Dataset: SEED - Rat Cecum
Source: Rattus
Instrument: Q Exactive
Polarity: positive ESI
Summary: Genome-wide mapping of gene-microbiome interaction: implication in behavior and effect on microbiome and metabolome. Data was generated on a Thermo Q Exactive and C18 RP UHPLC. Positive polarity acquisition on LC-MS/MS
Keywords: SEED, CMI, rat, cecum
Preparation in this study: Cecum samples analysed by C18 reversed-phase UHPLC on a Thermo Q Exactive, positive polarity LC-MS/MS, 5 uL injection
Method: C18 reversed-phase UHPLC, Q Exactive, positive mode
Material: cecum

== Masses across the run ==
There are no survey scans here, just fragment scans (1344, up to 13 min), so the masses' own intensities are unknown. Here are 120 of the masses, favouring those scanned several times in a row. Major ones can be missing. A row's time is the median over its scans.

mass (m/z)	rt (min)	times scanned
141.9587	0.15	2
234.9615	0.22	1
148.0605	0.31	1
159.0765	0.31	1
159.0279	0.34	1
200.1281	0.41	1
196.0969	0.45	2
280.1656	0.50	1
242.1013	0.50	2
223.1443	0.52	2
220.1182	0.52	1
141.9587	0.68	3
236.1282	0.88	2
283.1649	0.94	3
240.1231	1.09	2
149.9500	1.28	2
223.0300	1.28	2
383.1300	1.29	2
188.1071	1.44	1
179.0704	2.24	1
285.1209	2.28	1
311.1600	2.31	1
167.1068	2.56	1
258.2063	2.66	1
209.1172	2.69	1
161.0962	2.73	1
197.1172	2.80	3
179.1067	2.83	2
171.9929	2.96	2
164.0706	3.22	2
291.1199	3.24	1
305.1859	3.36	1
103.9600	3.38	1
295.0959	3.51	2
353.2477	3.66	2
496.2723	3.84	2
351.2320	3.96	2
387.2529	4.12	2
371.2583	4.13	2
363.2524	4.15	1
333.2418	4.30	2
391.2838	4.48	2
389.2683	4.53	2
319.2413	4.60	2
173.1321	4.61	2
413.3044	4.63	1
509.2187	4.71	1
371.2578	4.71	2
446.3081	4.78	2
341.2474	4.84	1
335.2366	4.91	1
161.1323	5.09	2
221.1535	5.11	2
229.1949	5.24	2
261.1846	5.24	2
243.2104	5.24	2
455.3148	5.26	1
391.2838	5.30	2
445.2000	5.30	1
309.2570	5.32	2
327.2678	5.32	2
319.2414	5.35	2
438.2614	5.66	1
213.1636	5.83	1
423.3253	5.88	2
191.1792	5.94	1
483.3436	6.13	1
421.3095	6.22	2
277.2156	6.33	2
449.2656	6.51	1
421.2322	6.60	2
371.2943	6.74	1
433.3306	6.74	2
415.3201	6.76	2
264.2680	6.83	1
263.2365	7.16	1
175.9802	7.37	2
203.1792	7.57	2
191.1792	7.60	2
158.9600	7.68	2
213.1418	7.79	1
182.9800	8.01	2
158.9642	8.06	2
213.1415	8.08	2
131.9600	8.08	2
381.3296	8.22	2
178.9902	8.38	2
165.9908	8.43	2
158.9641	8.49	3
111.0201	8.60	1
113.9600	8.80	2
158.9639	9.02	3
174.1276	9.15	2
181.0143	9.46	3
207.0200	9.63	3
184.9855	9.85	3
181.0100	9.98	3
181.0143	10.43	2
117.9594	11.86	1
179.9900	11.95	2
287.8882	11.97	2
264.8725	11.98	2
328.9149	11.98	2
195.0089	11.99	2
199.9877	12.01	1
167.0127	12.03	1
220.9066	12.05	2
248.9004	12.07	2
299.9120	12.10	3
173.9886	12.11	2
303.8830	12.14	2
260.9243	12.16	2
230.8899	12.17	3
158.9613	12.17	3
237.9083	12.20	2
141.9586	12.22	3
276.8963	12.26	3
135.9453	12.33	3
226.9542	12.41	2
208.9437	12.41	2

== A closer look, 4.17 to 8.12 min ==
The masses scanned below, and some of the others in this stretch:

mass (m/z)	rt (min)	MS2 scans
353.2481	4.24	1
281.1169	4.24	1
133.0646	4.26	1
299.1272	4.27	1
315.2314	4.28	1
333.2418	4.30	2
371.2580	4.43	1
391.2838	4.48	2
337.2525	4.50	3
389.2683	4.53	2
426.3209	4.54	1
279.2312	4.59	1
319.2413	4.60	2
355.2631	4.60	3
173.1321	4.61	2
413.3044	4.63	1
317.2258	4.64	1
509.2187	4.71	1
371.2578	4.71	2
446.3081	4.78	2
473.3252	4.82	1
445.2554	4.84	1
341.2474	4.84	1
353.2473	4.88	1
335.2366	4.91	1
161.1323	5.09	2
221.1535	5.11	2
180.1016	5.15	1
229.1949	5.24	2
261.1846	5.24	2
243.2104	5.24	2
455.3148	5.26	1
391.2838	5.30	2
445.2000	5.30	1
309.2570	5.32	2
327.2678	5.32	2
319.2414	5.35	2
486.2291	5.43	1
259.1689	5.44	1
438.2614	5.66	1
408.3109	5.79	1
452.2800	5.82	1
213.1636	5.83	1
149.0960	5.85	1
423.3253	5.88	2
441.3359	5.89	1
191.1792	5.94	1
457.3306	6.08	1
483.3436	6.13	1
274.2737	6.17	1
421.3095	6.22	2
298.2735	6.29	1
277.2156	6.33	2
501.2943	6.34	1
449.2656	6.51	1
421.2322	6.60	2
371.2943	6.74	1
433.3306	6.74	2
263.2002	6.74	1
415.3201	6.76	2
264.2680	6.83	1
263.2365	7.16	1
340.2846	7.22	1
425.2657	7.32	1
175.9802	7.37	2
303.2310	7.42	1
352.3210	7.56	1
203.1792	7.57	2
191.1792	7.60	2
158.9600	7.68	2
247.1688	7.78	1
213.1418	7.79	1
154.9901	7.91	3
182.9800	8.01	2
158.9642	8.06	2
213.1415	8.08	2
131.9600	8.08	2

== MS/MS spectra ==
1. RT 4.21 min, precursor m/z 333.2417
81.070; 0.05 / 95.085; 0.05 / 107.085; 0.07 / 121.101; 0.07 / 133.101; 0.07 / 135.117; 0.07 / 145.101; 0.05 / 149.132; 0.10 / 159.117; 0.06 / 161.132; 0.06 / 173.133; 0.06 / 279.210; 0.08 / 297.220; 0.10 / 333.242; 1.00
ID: Ion C21H33O3+, likely [M+H]+ of C21H32O3; structure open. Confidence 0.91. Likely class: Steroids and steroid derivatives.
Peaks:
- 81.070 C6H9+
- 95.085 C7H11+
- 107.085 C8H11+
- 121.101 C9H13+
- 133.101 C10H13+
- 135.117 C10H15+
- 145.101 C11H13+
- 149.132 C11H17+
- 159.117 C12H15+
- 161.132 C12H17+
- 173.133 C13H17+
- 279.210 C21H27+ (loss of 3 H2O)
- 297.220 C21H29O+ (loss of 2 H2O)
- 333.242 C21H33O3+ precursor
Possible structures for C21H32O3 [M+H]+ (probability):
- CC12CCC3C(CCC4CC(O)CCC43C)C1CC=C2C(=O)CO (in silico), p=0.10
- Alfaxalone, CC(=O)C1CCC2C3CCC4CC(O)CCC4(C)C3C(=O)CC12C, p=0.07
- CC(=O)C1=CC(O)C2C3CCC4CC(O)CCC4(C)C3CCC12C, p=0.06
- CC(=O)C1CC2C3CCC4CC(O)CCC4(C)C3CCC2(C)C1=O, p=0.04
- CC(=O)C12OC1CC1C3CCC4CC(O)CCC4(C)C3CCC12C, p=0.03
- something else, p=0.70

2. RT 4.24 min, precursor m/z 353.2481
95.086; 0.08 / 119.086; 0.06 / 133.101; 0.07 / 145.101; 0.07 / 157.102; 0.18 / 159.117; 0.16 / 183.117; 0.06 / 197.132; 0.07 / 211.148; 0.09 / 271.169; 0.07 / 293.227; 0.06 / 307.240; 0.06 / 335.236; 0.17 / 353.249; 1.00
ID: Ion formula C24H33O2+; adduct and structure open. Confidence 0.99. Likely class: Steroids and steroid derivatives.
Peaks:
- 95.086 C7H11+
- 119.086 C9H11+
- 133.101 C10H13+
- 145.101 C11H13+
- 157.102 C12H13+
- 159.117 C12H15+
- 183.117 C14H15+
- 197.132 C15H17+
- 211.148 C16H19+
- 271.169 C18H23O2+ (loss of C6H10)
- 293.227 C22H29+ (loss of C2H4O2)
- 335.236 C24H31O+ (loss of H2O)
- 353.249 C24H33O2+ precursor

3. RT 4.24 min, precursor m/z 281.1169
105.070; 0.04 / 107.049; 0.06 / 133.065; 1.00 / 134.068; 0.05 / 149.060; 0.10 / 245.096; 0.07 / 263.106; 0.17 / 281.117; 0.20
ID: Ion formula C18H17O3+; adduct and structure open. Confidence 0.98. Likely class: Furanoid lignans.
Peaks:
- 107.049 C7H7O+
- 133.065 C9H9O+
- 149.060 C9H9O2+
- 245.096 C18H13O+ (loss of 2 H2O)
- 263.106 C18H15O2+ (loss of H2O)
- 281.117 C18H17O3+ precursor

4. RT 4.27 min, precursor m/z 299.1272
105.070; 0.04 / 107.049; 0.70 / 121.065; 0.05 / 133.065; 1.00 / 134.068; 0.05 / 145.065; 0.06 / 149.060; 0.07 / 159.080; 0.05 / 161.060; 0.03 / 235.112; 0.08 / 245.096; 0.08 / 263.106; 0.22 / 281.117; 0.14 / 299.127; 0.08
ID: Putatively Enterolactone (C18H18O4, [M+H]+): O1CC(Cc2cccc(O)c2)C(Cc2cccc(O)c2)C1=O. (Lignans, neolignans and related compounds / Furanoid lignans).
Peaks:
- 105.070 C8H9+
- 107.049 C7H7O+ (*Cc1cccc(O)c1)
- 121.065 C8H9O+
- 133.065 C9H9O+
- 145.065 C10H9O+
- 149.060 C9H9O2+
- 159.080 C11H11O+
- 161.060 C10H9O2+
- 235.112 C17H15O+ (loss of CH2O2 + H2O)
- 245.096 C18H13O+ (loss of 3 H2O)
- 263.106 C18H15O2+ (loss of 2 H2O)
- 281.117 C18H17O3+ (loss of H2O)
- 299.127 C18H19O4+ precursor

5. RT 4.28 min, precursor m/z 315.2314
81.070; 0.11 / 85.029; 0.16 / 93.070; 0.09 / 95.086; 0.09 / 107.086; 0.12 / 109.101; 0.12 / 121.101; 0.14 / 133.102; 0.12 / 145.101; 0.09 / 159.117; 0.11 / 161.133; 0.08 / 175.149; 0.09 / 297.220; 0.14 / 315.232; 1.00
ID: Appears at about the same time as scan 1, and the two masses fit one molecule, C21H32O3, as [M+H]+ there and [M+H-H2O]+ here. The ion is then C21H31O2+.
Peaks:
- 81.070 C6H9+
- 85.029 C4H5O2+
- 93.070 C7H9+
- 95.086 C7H11+
- 107.086 C8H11+
- 109.101 C8H13+
- 121.101 C9H13+
- 133.102 C10H13+
- 145.101 C11H13+
- 159.117 C12H15+
- 161.133 C12H17+
- 297.220 C21H29O+ (loss of H2O)
- 315.232 C21H31O2+ precursor

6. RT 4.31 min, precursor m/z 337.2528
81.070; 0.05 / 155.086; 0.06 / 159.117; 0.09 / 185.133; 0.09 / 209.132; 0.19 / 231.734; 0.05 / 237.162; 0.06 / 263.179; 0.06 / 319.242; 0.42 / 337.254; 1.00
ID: Ion formula probably C24H33O+. Possibly formed in the source. Confidence 0.79.
Peaks:
- 81.070 C6H9+
- 155.086 C12H11+
- 159.117 C12H15+
- 185.133 C14H17+
- 209.132 C16H17+
- 263.179 C20H23+ (loss of C4H10O)
- 319.242 C24H31+ (loss of H2O)
- 337.254 C24H33O+ precursor

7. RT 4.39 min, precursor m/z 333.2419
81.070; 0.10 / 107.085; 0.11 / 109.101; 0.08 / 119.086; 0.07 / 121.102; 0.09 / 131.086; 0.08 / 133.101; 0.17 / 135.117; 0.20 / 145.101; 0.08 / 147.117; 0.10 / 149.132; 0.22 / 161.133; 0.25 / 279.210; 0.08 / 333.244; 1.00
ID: Ion formula C21H33O3+; adduct and structure open. Confidence 1.00. Likely class: Steroids and steroid derivatives.
Peaks:
- 81.070 C6H9+
- 107.085 C8H11+
- 109.101 C8H13+
- 119.086 C9H11+
- 121.102 C9H13+
- 131.086 C10H11+
- 133.101 C10H13+
- 135.117 C10H15+
- 145.101 C11H13+
- 147.117 C11H15+
- 149.132 C11H17+
- 161.133 C12H17+
- 279.210 C21H27+ (loss of 3 H2O)
- 333.244 C21H33O3+ precursor

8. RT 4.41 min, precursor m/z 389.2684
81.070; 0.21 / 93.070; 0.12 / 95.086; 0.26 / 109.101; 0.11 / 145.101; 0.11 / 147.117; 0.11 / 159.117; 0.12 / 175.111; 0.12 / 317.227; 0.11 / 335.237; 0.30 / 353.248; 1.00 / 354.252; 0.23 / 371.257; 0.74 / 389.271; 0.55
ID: Ion formula C24H37O4+; adduct and structure open. Confidence 1.00. Likely class: Steroids and steroid derivatives.
Peaks:
- 81.070 C6H9+
- 93.070 C7H9+
- 95.086 C7H11+
- 109.101 C8H13+
- 145.101 C11H13+
- 147.117 C11H15+
- 159.117 C12H15+
- 175.111 C12H15O+
- 317.227 C24H29+
- 335.237 C24H31O+ (loss of 3 H2O)
- 353.248 C24H33O2+ (loss of 2 H2O)
- 371.257 C24H35O3+ (loss of H2O)
- 389.271 C24H37O4+ precursor

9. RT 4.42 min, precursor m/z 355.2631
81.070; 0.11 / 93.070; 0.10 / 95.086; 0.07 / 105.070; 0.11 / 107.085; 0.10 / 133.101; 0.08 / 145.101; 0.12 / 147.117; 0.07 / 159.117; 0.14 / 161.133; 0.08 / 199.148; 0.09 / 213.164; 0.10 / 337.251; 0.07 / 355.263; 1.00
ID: Ion formula C24H35O2+; adduct and structure open. Possibly formed in the source. Confidence 1.00.
Peaks:
- 81.070 C6H9+
- 93.070 C7H9+
- 95.086 C7H11+
- 105.070 C8H9+
- 107.085 C8H11+
- 133.101 C10H13+
- 145.101 C11H13+
- 147.117 C11H15+
- 159.117 C12H15+
- 161.133 C12H17+
- 199.148 C15H19+
- 213.164 C16H21+
- 355.263 C24H35O2+ precursor

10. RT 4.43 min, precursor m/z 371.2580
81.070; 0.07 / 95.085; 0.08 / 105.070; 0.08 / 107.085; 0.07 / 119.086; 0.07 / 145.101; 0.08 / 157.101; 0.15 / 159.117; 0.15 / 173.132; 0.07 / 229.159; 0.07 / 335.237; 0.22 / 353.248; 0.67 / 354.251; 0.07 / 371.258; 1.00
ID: Ion formula C24H35O3+; adduct and structure open. Confidence 1.00.
Peaks:
- 81.070 C6H9+
- 95.085 C7H11+
- 105.070 C8H9+
- 107.085 C8H11+
- 119.086 C9H11+
- 145.101 C11H13+
- 157.101 C12H13+
- 159.117 C12H15+
- 173.132 C13H17+
- 229.159 C16H21O+
- 335.237 C24H31O+ (loss of 2 H2O)
- 353.248 C24H33O2+ (loss of H2O)
- 371.258 C24H35O3+ precursor

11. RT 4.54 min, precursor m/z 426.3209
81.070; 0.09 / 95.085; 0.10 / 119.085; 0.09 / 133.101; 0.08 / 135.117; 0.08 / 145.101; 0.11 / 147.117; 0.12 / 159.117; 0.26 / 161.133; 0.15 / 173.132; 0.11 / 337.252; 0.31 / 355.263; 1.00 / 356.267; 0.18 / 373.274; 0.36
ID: Likely Muricholic acid, CC(CCC(=O)O)C1CCC2C3C(O)C(O)C4CC(O)CCC4(C)C3CCC12C (C24H40O5, [M+NH4]+). Confidence 0.73. Likely class: Steroids and steroid derivatives.
Peaks:
- 81.070 C6H9+
- 95.085 C7H11+
- 119.085 C9H11+
- 133.101 C10H13+
- 135.117 C10H15+
- 145.101 C11H13+
- 147.117 C11H15+
- 159.117 C12H15+
- 161.133 C12H17+
- 173.132 C13H17+
- 337.252 C24H33O+
- 355.263 C24H35O2+
- 373.274 C24H37O3+ (loss of 2 H2O + NH3)
Possible structures for C24H40O5 [M+NH4]+ (probability):
- Muricholic acid, CC(CCC(=O)O)C1CCC2C3C(O)C(O)C4CC(O)CCC4(C)C3CCC12C, p=0.73
- CC(CCC(=O)O)C1CCC2C3C(O)CC4CC(O)CCC4(C)C3C(O)CC12C, p=0.05
- something else, p=0.22

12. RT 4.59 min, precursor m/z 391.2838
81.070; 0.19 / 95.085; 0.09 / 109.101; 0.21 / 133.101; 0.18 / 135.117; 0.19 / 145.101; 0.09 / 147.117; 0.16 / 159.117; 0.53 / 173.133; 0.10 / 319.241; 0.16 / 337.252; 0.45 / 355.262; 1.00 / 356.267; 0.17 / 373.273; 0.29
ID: Elutes with scan 11, and the two masses fit one molecule, C24H40O5, as [M+NH4]+ there and [M+H-H2O]+ here. That would make the ion C24H39O4+.
Peaks:
- 81.070 C6H9+
- 95.085 C7H11+
- 109.101 C8H13+
- 133.101 C10H13+
- 135.117 C10H15+
- 145.101 C11H13+
- 147.117 C11H15+
- 159.117 C12H15+
- 173.133 C13H17+
- 319.241 C24H31+
- 337.252 C24H33O+ (loss of 3 H2O)
- 355.262 C24H35O2+ (loss of 2 H2O)
- 373.273 C24H37O3+ (loss of H2O)

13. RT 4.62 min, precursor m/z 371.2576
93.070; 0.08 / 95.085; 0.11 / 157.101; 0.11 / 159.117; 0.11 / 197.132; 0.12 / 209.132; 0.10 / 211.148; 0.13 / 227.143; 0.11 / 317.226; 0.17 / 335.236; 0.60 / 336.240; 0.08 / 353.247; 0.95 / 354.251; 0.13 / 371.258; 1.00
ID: Ion formula C24H35O3+; adduct and structure open. Confidence 1.00.
Peaks:
- 93.070 C7H9+
- 95.085 C7H11+
- 157.101 C12H13+
- 159.117 C12H15+
- 197.132 C15H17+
- 209.132 C16H17+
- 211.148 C16H19+
- 227.143 C16H19O+
- 317.226 C24H29+ (loss of 3 H2O)
- 335.236 C24H31O+ (loss of 2 H2O)
- 353.247 C24H33O2+ (loss of H2O)
- 371.258 C24H35O3+ precursor

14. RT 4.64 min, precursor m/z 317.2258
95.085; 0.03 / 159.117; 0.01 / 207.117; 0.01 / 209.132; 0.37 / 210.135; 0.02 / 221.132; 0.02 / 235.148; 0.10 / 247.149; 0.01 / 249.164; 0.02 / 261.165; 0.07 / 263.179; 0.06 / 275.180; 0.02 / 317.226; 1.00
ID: Ion formula probably C24H29+. Confidence 0.83.
Peaks:
- 95.085 C7H11+
- 209.132 C16H17+
- 221.132 C17H17+ (loss of C7H12)
- 235.148 C18H19+ (loss of C6H10)
- 249.164 C19H21+ (loss of C5H8)
- 261.165 C20H21+ (loss of C4H8)
- 263.179 C20H23+ (loss of C4H6)
- 275.180 C21H23+ (loss of C3H6)
- 317.226 C24H29+ precursor

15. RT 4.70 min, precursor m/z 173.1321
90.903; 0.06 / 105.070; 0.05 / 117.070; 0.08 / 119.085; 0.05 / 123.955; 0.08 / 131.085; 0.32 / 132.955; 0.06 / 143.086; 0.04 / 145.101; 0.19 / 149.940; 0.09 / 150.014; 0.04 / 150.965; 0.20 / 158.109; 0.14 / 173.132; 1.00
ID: Ion formula C13H17+; adduct and structure open. Confidence 0.97.
Peaks:
- 105.070 C8H9+ (loss of C5H8)
- 117.070 C9H9+ (loss of C4H8)
- 119.085 C9H11+ (loss of C4H6)
- 131.085 C10H11+ (loss of C3H6)
- 143.086 C11H11+ (loss of C2H6)
- 145.101 C11H13+ (loss of C2H4)
- 158.109 C12H14+•
- 173.132 C13H17+ precursor

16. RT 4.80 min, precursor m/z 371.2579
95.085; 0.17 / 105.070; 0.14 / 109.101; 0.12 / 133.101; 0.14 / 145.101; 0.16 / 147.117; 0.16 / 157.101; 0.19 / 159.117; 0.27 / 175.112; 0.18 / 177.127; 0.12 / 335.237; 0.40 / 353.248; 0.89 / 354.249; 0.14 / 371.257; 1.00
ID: Ion formula C24H35O3+; adduct and structure open. Confidence 1.00.
Peaks:
- 95.085 C7H11+
- 105.070 C8H9+
- 109.101 C8H13+
- 133.101 C10H13+
- 145.101 C11H13+
- 147.117 C11H15+
- 157.101 C12H13+
- 159.117 C12H15+
- 175.112 C12H15O+
- 177.127 C12H17O+
- 335.237 C24H31O+ (loss of 2 H2O)
- 353.248 C24H33O2+ (loss of H2O)
- 371.257 C24H35O3+ precursor

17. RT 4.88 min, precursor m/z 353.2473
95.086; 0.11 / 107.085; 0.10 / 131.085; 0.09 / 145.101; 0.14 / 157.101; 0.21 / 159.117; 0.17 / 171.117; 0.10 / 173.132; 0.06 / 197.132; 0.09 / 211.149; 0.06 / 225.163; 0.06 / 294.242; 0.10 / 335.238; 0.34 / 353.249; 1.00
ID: Ion formula C24H33O2+; adduct and structure open. Confidence 0.99. Likely class: Steroids and steroid derivatives.
Peaks:
- 95.086 C7H11+
- 107.085 C8H11+
- 131.085 C10H11+
- 145.101 C11H13+
- 157.101 C12H13+
- 159.117 C12H15+
- 171.117 C13H15+
- 173.132 C13H17+
- 197.132 C15H17+
- 225.163 C17H21+
- 335.238 C24H31O+ (loss of H2O)
- 353.249 C24H33O2+ precursor

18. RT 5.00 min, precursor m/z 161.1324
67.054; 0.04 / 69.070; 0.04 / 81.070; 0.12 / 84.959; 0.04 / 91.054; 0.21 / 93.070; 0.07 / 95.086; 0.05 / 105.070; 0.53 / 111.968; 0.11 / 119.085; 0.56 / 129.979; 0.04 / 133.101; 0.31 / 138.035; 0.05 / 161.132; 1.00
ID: Ion formula C12H17+; adduct and structure open. Confidence 0.99.
Peaks:
- 67.054 C5H7+ (loss of C7H10)
- 69.070 C5H9+ (loss of C7H8)
- 81.070 C6H9+ (loss of C6H8)
- 91.054 C7H7+ (loss of C5H10)
- 93.070 C7H9+ (loss of C5H8)
- 95.086 C7H11+ (loss of C5H6)
- 105.070 C8H9+ (loss of C4H8)
- 119.085 C9H11+ (loss of C3H6)
- 133.101 C10H13+ (loss of C2H4)
- 161.132 C12H17+ precursor

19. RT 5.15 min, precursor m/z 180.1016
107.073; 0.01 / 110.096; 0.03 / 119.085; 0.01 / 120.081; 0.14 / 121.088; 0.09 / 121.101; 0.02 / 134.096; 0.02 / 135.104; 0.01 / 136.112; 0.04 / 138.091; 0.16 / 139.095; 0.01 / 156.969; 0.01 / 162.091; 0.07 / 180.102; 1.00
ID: Ion formula C10H14NO2+; adduct and structure open. Confidence 0.99.
Peaks:
- 110.096 C7H12N+ (loss of C3H2O2)
- 120.081 C8H10N+ (loss of C2H4O2)
- 121.088 C8H11N+•
- 121.101 C9H13+ (loss of CHNO2)
- 134.096 C9H12N+ (loss of CH2O2)
- 136.112 C9H14N+ (loss of CO2)
- 138.091 C8H12NO+ (loss of C2H2O)
- 162.091 C10H12NO+ (loss of H2O)
- 180.102 C10H14NO2+ precursor

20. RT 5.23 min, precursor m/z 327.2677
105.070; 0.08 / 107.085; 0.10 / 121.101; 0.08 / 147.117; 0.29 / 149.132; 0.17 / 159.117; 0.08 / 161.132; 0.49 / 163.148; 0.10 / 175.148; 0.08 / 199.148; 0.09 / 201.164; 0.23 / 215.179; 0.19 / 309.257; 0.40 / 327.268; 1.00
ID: Ion formula C23H35O+; adduct and structure open. Confidence 1.00. Likely class: Steroids and steroid derivatives.
Peaks:
- 105.070 C8H9+
- 107.085 C8H11+
- 121.101 C9H13+
- 147.117 C11H15+
- 149.132 C11H17+
- 159.117 C12H15+
- 161.132 C12H17+
- 163.148 C12H19+
- 175.148 C13H19+
- 199.148 C15H19+
- 201.164 C15H21+
- 215.179 C16H23+
- 309.257 C23H33+ (loss of H2O)
- 327.268 C23H35O+ precursor

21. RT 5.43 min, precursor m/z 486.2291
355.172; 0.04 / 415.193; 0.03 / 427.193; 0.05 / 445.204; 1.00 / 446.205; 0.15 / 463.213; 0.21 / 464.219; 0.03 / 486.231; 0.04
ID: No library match. Ranked ion formulas (unconfirmed): C18H36N3O12+, score 0.16.

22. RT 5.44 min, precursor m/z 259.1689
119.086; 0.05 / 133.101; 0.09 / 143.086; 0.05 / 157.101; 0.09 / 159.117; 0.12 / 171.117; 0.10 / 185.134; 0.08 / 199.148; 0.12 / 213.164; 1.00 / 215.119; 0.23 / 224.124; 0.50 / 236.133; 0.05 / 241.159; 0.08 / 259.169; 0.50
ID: Ion formula C17H23O2+; adduct and structure open. Confidence 1.00.
Peaks:
- 119.086 C9H11+
- 133.101 C10H13+
- 143.086 C11H11+
- 157.101 C12H13+
- 159.117 C12H15+
- 171.117 C13H15+ (loss of C4H8O2)
- 199.148 C15H19+ (loss of C2H4O2)
- 213.164 C16H21+ (loss of CH2O2)
- 241.159 C17H21O+ (loss of H2O)
- 259.169 C17H23O2+ precursor
Possible structures for C17H22O2 [M+H]+ (probability):
- C=C1CCC2C(OC(=O)C23CC3C)C2C(=C)CCC12, p=0.10
- something else, p=0.90

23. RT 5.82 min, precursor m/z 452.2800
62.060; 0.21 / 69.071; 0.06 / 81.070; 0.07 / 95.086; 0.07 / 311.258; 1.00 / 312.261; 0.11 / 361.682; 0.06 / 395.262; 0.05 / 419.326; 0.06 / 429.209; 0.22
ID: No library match. Ranked ion formulas (unconfirmed): C28H38NO4+, score 0.36. Low-mass fragments fit 95.086 C7H11+, 81.070 C6H9+, 62.060 C2H8NO+.

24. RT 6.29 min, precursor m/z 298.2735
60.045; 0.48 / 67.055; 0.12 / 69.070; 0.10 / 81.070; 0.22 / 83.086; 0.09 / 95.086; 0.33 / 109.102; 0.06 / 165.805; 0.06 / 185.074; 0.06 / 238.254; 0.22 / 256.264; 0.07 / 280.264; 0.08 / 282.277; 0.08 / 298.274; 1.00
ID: Ion formula C18H36NO2+; adduct and structure open. Confidence 1.00.
Peaks:
- 60.045 C2H6NO+
- 67.055 C5H7+
- 69.070 C5H9+
- 81.070 C6H9+
- 83.086 C6H11+
- 95.086 C7H11+
- 109.102 C8H13+
- 238.254 C16H32N+ (loss of C2H4O2)
- 256.264 C16H34NO+ (loss of C2H2O)
- 280.264 C18H34NO+ (loss of H2O)
- 298.274 C18H36NO2+ precursor

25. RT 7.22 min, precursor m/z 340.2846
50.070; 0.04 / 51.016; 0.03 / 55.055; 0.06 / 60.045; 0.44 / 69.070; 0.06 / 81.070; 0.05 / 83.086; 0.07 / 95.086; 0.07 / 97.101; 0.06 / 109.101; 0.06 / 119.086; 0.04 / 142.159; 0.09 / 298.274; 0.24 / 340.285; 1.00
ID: Ion formula C20H38NO3+; adduct and structure open. Confidence 1.00.
Peaks:
- 55.055 C4H7+
- 60.045 C2H6NO+
- 69.070 C5H9+
- 81.070 C6H9+
- 83.086 C6H11+
- 95.086 C7H11+
- 97.101 C7H13+
- 109.101 C8H13+
- 119.086 C9H11+
- 142.159 C9H20N+
- 298.274 C18H36NO2+ (loss of C2H2O)
- 340.285 C20H38NO3+ precursor

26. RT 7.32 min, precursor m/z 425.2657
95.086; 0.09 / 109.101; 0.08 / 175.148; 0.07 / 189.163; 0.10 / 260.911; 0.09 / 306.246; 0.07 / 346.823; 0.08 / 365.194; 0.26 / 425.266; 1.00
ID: Ion formula probably C25H38NaO4+. This ion alone may not settle the call.

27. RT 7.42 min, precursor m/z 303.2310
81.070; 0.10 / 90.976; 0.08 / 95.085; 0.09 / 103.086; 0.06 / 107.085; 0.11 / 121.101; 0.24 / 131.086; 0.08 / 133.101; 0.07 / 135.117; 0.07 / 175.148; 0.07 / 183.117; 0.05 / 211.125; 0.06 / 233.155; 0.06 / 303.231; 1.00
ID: Ion C20H31O2+, likely [M+H]+ of C20H30O2; structure open. Confidence 0.74.
Peaks:
- 81.070 C6H9+
- 95.085 C7H11+
- 107.085 C8H11+
- 121.101 C9H13+
- 131.086 C10H11+
- 133.101 C10H13+
- 135.117 C10H15+
- 175.148 C13H19+
- 303.231 C20H31O2+ precursor
Possible structures for C20H30O2 [M+H]+ (probability):
- C=CC1(C)C=C2CCC3C(C)(C(=O)O)CCCC3(C)C2CC1, p=0.06
- (5xi,9xi,13alpha)-Pimara-7,15-dien-18-oic acid, C=CC1(C)CCC2C(=CCC3C(C)(C(=O)O)CCCC23C)C1, p=0.04
- something else, p=0.90

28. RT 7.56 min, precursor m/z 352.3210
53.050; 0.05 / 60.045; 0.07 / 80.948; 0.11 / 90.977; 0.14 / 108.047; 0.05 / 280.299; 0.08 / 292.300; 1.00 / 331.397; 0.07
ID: Ion formula C22H42NO2+; adduct and structure open. Confidence 0.96.
Peaks:
- 60.045 C2H6NO+
- 280.299 C19H38N+ (loss of C3H4O2)
- 292.300 C20H38N+ (loss of C2H4O2)

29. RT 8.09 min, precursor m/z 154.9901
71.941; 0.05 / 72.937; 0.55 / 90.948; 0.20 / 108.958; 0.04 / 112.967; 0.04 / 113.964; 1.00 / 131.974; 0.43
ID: Likely inorganic or metal-containing ion. Confidence 0.80.

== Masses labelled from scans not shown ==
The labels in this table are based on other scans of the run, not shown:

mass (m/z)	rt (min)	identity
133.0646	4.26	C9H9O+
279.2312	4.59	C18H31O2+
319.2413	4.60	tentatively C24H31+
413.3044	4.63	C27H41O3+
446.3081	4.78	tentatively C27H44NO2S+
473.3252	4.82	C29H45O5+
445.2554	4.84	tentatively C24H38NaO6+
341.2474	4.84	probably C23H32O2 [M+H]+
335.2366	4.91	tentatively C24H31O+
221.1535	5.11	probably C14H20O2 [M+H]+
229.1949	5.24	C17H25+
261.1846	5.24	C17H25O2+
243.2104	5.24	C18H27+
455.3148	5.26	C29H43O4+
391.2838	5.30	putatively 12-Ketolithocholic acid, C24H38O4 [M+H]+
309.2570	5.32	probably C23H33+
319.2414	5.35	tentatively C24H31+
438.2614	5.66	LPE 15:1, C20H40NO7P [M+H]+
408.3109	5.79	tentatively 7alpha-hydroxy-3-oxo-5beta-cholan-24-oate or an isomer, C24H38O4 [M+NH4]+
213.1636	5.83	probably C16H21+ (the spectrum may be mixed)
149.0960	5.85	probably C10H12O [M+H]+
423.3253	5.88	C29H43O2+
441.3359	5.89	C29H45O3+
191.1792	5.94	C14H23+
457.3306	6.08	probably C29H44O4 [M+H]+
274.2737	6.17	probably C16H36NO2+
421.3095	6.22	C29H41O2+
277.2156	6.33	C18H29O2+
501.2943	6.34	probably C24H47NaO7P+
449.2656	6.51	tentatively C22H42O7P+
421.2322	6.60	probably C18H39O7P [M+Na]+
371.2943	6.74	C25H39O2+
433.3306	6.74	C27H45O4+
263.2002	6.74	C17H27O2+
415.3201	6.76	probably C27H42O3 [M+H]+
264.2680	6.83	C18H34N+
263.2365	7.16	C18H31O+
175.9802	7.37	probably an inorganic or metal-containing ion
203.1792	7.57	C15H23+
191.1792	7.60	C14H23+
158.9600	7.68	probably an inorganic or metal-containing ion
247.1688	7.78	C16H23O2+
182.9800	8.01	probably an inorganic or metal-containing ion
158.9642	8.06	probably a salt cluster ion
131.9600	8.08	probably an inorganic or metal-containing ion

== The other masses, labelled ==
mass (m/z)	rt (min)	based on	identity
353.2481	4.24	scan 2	C24H33O2+
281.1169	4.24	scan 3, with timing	probably [M+H-H2O]+ of the molecule that gives 299.1272 (putatively Enterolactone)
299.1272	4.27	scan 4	putatively Enterolactone, C18H18O4 [M+H]+
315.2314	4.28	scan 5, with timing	probably [M+H-H2O]+ of the molecule that gives 333.2418 (C21H32O3)
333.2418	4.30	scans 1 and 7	probably C21H32O3 [M+H]+
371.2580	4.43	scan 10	C24H35O3+
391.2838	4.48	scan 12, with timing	probably [M+H-H2O]+ of the molecule that gives 426.3209 (likely Muricholic acid)
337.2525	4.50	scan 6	tentatively C24H33O+
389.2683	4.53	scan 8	C24H37O4+
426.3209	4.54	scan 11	likely Muricholic acid, C24H40O5 [M+NH4]+
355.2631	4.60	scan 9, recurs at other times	C24H35O2+ (perhaps background, or a peak's tail)
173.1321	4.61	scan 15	C13H17+
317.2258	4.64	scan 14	tentatively C24H29+
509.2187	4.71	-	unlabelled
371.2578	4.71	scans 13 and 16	C24H35O3+
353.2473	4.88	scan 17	C24H33O2+
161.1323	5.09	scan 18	C12H17+
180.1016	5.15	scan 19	C10H14NO2+
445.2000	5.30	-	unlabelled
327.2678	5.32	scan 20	C23H35O+
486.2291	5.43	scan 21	unlabelled
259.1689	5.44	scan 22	C17H23O2+
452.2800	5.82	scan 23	unlabelled
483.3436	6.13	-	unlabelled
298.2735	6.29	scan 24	C18H36NO2+
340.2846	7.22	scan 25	C20H38NO3+
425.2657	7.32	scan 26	tentatively C25H38NaO4+
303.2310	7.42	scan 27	probably C20H30O2 [M+H]+
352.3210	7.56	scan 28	C22H42NO2+
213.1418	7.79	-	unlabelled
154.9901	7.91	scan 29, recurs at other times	probably an inorganic or metal-containing ion (perhaps background, or a peak's tail)
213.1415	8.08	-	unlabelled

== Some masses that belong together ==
- At 4.27 min, 2 masses probably come from one molecule, putatively Enterolactone (C18H18O4): 299.1272 [M+H]+ and 281.1169 [M+H-H2O]+.
- At 4.30 min, 2 masses probably come from one molecule, C21H32O3: 333.2418 [M+H]+ and 315.2314 [M+H-H2O]+.
- At 4.54 min, 2 masses probably come from one molecule, likely Muricholic acid (C24H40O5): 426.3209 [M+NH4]+ and 391.2838 [M+H-H2O]+.